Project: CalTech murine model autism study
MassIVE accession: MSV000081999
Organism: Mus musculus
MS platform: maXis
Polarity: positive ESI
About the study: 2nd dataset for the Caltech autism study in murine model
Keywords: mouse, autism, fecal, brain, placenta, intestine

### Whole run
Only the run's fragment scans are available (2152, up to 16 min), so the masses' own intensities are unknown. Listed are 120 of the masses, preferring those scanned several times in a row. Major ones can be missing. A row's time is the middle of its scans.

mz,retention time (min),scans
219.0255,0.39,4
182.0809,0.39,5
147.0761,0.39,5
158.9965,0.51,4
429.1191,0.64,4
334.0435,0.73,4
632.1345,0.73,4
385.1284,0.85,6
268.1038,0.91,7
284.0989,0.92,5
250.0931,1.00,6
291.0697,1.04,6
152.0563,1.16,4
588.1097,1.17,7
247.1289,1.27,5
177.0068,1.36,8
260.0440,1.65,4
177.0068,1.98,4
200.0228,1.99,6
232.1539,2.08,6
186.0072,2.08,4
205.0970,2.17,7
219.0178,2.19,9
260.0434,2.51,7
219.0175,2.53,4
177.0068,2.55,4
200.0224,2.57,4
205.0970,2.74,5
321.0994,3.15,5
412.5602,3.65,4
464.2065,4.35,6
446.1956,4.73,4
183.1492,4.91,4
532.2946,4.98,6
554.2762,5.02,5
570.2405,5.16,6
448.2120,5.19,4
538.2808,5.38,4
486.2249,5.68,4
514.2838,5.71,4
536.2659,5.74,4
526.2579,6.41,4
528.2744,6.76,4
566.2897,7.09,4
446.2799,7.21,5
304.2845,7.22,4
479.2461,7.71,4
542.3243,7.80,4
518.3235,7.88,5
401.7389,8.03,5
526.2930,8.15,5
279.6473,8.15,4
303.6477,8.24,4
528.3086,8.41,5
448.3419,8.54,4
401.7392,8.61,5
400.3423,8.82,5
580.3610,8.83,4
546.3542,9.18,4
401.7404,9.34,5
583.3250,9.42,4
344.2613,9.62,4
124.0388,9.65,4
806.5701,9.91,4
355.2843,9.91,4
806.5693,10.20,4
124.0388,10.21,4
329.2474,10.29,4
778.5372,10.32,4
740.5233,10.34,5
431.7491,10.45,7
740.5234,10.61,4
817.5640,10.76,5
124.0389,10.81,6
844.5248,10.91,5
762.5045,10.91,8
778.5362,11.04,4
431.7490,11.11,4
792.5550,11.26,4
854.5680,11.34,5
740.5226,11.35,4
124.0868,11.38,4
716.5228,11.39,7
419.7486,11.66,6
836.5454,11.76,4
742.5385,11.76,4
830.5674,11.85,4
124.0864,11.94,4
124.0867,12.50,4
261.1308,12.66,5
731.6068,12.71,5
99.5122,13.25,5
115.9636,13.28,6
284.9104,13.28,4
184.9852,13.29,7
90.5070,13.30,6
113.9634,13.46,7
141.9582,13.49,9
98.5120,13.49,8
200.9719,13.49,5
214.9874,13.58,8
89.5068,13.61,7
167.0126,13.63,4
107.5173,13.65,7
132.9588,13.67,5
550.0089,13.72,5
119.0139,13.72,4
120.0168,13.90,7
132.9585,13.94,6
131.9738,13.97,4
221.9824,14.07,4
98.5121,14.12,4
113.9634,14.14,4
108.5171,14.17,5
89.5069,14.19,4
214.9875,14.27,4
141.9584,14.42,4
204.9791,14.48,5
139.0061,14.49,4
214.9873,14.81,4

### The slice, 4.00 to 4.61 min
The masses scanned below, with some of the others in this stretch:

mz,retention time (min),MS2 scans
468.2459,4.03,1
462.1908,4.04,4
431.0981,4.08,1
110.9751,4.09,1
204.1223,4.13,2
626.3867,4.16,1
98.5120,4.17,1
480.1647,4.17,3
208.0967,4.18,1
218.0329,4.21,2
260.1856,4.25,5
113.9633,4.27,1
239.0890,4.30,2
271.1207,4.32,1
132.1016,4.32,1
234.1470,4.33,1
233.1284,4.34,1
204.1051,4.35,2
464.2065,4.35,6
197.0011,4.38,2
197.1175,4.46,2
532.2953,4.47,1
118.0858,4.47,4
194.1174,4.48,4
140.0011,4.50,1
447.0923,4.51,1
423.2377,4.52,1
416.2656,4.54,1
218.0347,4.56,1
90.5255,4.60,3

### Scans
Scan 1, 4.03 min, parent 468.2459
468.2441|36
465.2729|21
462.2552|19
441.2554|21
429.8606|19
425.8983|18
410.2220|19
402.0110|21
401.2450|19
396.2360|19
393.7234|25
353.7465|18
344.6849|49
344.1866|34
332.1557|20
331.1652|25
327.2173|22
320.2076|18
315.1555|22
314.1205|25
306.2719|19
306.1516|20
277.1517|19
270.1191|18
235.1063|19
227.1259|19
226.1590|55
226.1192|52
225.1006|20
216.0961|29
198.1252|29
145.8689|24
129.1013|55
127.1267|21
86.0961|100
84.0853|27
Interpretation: Unassigned.

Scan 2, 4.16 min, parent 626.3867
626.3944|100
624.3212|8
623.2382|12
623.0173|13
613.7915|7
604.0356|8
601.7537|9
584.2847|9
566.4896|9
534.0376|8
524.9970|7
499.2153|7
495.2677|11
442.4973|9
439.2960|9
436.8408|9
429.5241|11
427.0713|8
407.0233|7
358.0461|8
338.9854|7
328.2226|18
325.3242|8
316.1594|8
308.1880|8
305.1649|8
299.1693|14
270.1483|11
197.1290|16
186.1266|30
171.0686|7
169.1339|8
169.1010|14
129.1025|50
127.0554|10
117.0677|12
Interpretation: Not annotated.

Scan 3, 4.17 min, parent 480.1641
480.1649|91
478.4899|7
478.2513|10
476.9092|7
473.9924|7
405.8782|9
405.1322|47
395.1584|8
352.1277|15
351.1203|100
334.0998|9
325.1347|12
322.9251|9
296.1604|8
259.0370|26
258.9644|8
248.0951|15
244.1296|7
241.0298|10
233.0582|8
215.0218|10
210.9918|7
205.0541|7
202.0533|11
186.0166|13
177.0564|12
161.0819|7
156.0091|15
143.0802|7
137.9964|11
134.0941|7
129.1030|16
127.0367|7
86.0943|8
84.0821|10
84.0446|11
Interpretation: Ion formula probably C18H30N3O10S+.
Assigned peaks:
- 84.0446 C4H6NO+
- 129.1030 C6H13N2O+
- 143.0802 C6H11N2O2+
- 202.0533 C8H12NO3S+
- 215.0218 C5H11O7S+
- 244.1296 C10H18N3O4+
- 248.0951 C10H18NO4S+
- 296.1604 C14H22N3O4+
- 351.1203 C13H23N2O7S+
- 405.1322 C16H25N2O8S+
- 480.1649 C18H30N3O10S+ (precursor)

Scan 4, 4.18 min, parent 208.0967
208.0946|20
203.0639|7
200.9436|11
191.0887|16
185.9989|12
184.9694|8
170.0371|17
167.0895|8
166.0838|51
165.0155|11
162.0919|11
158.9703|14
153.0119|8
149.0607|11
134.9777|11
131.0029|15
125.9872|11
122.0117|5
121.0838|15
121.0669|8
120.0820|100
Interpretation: Likely formula C11H13NO3 ([M+H]+, ion C11H14NO3+).

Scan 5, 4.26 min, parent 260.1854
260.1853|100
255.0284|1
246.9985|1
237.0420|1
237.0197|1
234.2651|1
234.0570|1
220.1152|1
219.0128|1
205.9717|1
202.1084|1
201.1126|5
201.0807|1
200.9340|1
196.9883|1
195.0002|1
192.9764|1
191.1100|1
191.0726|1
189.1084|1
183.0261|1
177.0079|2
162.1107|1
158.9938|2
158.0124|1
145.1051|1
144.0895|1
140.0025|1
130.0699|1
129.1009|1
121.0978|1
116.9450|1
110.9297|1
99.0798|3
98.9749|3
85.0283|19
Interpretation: Ion formula C13H26NO4+; adduct and structure open.
Assigned peaks:
- 85.0283 C4H5O2+
- 99.0798 C6H11O+
- 201.1126 C10H17O4+
- 260.1853 C13H26NO4+ (precursor)

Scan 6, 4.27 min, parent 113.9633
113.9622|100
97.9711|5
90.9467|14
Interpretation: Reads as inorganic or metal-containing ion. A better scan would help confirm this.

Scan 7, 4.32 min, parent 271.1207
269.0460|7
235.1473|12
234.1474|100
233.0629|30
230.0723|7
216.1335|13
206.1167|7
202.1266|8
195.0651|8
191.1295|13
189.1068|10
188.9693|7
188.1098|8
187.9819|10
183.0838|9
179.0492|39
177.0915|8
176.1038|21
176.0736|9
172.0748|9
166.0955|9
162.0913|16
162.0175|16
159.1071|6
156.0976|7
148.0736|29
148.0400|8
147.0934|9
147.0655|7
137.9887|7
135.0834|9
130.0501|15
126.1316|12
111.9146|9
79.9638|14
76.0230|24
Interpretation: No confident match or formula.

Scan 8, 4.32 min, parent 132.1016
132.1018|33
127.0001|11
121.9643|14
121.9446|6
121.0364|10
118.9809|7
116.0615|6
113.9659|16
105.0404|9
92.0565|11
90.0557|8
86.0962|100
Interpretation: Tentatively Leucine, CC(C)CC(N)C(=O)O or a related isomer (C6H13NO2, [M+H]+). A better scan would help confirm this.
Assigned peaks:
- 86.0962 C5H12N+
- 90.0557 C3H8NO2+
- 132.1018 C6H14NO2+ (precursor)

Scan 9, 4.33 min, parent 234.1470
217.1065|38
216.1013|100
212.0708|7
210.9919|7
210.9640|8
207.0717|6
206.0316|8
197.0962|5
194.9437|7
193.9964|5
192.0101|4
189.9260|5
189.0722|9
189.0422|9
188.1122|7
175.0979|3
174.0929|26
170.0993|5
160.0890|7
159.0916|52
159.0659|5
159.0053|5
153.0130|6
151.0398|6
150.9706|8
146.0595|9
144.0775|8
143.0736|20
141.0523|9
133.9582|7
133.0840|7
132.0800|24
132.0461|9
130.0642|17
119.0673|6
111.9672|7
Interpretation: Ion formula probably C14H20NO2+. This spectrum alone may not be enough to confirm it. Some main peaks are unassigned, so the spectrum may be mixed.

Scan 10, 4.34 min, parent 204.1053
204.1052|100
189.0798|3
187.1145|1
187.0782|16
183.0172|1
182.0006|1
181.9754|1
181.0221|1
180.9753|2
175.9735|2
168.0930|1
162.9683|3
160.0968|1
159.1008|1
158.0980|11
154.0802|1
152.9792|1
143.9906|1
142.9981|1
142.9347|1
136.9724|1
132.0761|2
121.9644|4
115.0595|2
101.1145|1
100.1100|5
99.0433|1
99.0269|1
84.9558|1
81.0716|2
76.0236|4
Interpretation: Ion formula probably C9H18NO2S+.

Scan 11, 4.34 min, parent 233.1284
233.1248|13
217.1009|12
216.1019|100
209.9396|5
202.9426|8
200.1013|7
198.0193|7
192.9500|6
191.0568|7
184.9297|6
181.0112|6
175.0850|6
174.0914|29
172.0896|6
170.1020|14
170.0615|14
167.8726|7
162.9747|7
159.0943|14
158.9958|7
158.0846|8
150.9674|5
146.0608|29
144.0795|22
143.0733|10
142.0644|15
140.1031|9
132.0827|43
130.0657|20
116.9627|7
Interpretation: Tentatively Tryptophan ethyl ester, CCOC(=O)C(N)Cc1c[nH]c2ccccc12 or a related isomer (C13H16N2O2, [M+H]+). A better scan would help confirm this.
Assigned peaks:
- 130.0657 C9H8N+
- 142.0644 C10H8N+
- 143.0733 C10H9N+•
- 144.0795 C10H10N+
- 146.0608 C9H8NO+
- 174.0914 C11H12NO+
- 216.1019 C13H14NO2+
Possible structures for C13H16N2O2 [M+H]+ (probability):
- Tryptophan ethyl ester, CCOC(=O)C(N)Cc1c[nH]c2ccccc12, p=0.19
- something else, p=0.81

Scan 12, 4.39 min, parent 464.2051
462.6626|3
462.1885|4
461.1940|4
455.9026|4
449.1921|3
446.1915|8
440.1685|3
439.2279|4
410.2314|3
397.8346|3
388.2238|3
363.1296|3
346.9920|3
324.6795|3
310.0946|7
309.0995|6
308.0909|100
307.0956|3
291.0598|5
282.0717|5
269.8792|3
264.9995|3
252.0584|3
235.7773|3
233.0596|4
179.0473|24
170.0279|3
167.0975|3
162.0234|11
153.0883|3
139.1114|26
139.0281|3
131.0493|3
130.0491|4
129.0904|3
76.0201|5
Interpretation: [M+H]+ of C19H33N3O8S; probably 4-hydroxynonenal glutathione, CCCCCC(O)C(CC=O)SCC(NC(=O)CCC(N)C(=O)O)C(=O)NCC(=O)O or a near isomer.
Assigned peaks:
- 130.0491 C5H8NO3+
- 139.1114 C9H15O+
- 162.0234 C8H6N2S+•
- 308.0909 C10H18N3O6S+
- 309.0995 C12H21O7S+

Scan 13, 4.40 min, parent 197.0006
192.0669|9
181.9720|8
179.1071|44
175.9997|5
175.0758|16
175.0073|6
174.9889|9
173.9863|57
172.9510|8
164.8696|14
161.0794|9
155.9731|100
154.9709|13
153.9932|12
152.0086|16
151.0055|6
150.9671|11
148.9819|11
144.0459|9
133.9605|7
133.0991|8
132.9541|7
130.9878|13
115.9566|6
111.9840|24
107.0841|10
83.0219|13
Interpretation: Ion formula probably C7H5N2O3S+. A better scan would help confirm this. Some main peaks are unassigned, so the spectrum may be mixed.

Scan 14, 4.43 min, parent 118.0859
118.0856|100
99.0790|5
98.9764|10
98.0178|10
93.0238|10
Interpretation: Ion formula C5H12NO2+; adduct and structure open.

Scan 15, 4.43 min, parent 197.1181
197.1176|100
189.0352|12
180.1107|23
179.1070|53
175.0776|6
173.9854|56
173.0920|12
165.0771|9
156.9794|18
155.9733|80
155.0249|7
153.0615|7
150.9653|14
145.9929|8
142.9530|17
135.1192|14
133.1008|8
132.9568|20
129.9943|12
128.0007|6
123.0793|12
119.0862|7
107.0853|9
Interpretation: Ion formula C11H17O3+; adduct and structure open. A better scan would help confirm this. Some main peaks are unassigned, so the spectrum may be mixed.

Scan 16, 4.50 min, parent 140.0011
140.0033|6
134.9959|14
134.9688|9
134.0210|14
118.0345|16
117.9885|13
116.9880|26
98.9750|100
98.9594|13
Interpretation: Reads as inorganic or metal-containing ion.

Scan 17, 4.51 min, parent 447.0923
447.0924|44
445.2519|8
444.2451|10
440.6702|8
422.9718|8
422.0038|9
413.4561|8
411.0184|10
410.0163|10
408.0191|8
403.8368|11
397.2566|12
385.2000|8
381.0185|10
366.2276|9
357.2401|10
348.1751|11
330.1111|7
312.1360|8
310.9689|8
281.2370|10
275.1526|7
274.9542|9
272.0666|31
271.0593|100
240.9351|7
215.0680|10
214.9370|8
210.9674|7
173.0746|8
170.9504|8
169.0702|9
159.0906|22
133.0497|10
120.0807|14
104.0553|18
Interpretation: Losses from the precursor: C6H8O6 to 271.0593.

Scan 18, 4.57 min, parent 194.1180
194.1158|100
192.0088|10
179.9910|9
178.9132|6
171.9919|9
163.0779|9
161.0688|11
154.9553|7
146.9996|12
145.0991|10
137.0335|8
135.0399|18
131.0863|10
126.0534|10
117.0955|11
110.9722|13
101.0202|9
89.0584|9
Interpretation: Ion formula probably C11H16NO2+. A better scan would help confirm this.

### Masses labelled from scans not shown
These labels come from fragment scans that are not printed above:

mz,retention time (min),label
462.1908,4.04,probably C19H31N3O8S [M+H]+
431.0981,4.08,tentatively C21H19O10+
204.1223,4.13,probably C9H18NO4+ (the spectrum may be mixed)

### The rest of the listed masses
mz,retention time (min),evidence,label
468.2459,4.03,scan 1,unknown
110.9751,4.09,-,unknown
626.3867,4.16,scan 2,unknown
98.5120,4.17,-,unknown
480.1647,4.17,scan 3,tentatively C18H30N3O10S+
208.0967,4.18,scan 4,probably C11H13NO3 [M+H]+
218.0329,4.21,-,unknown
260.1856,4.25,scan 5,C13H26NO4+
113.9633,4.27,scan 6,probably an inorganic or metal-containing ion
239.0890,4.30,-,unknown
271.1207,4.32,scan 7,unknown
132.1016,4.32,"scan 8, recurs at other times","tentatively Leucine or an isomer, C6H13NO2 [M+H]+ (perhaps background, or a peak's tail)"
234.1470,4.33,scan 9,tentatively C14H20NO2+ (the spectrum may be mixed)
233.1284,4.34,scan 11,"tentatively Tryptophan ethyl ester or an isomer, C13H16N2O2 [M+H]+"
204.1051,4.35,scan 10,tentatively C9H18NO2S+
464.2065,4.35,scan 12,"likely 4-hydroxynonenal glutathione or an isomer, C19H33N3O8S [M+H]+"
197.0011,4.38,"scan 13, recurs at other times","tentatively C7H5N2O3S+ (the spectrum may be mixed) (perhaps background, or a peak's tail)"
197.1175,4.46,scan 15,probably C11H17O3+ (the spectrum may be mixed)
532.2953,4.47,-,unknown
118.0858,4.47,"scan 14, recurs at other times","probably C5H12NO2+ (perhaps background, or a peak's tail)"
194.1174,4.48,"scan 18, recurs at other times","tentatively C11H16NO2+ (perhaps background, or a peak's tail)"
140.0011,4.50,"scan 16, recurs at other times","probably an inorganic or metal-containing ion (perhaps background, or a peak's tail)"
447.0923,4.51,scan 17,unknown
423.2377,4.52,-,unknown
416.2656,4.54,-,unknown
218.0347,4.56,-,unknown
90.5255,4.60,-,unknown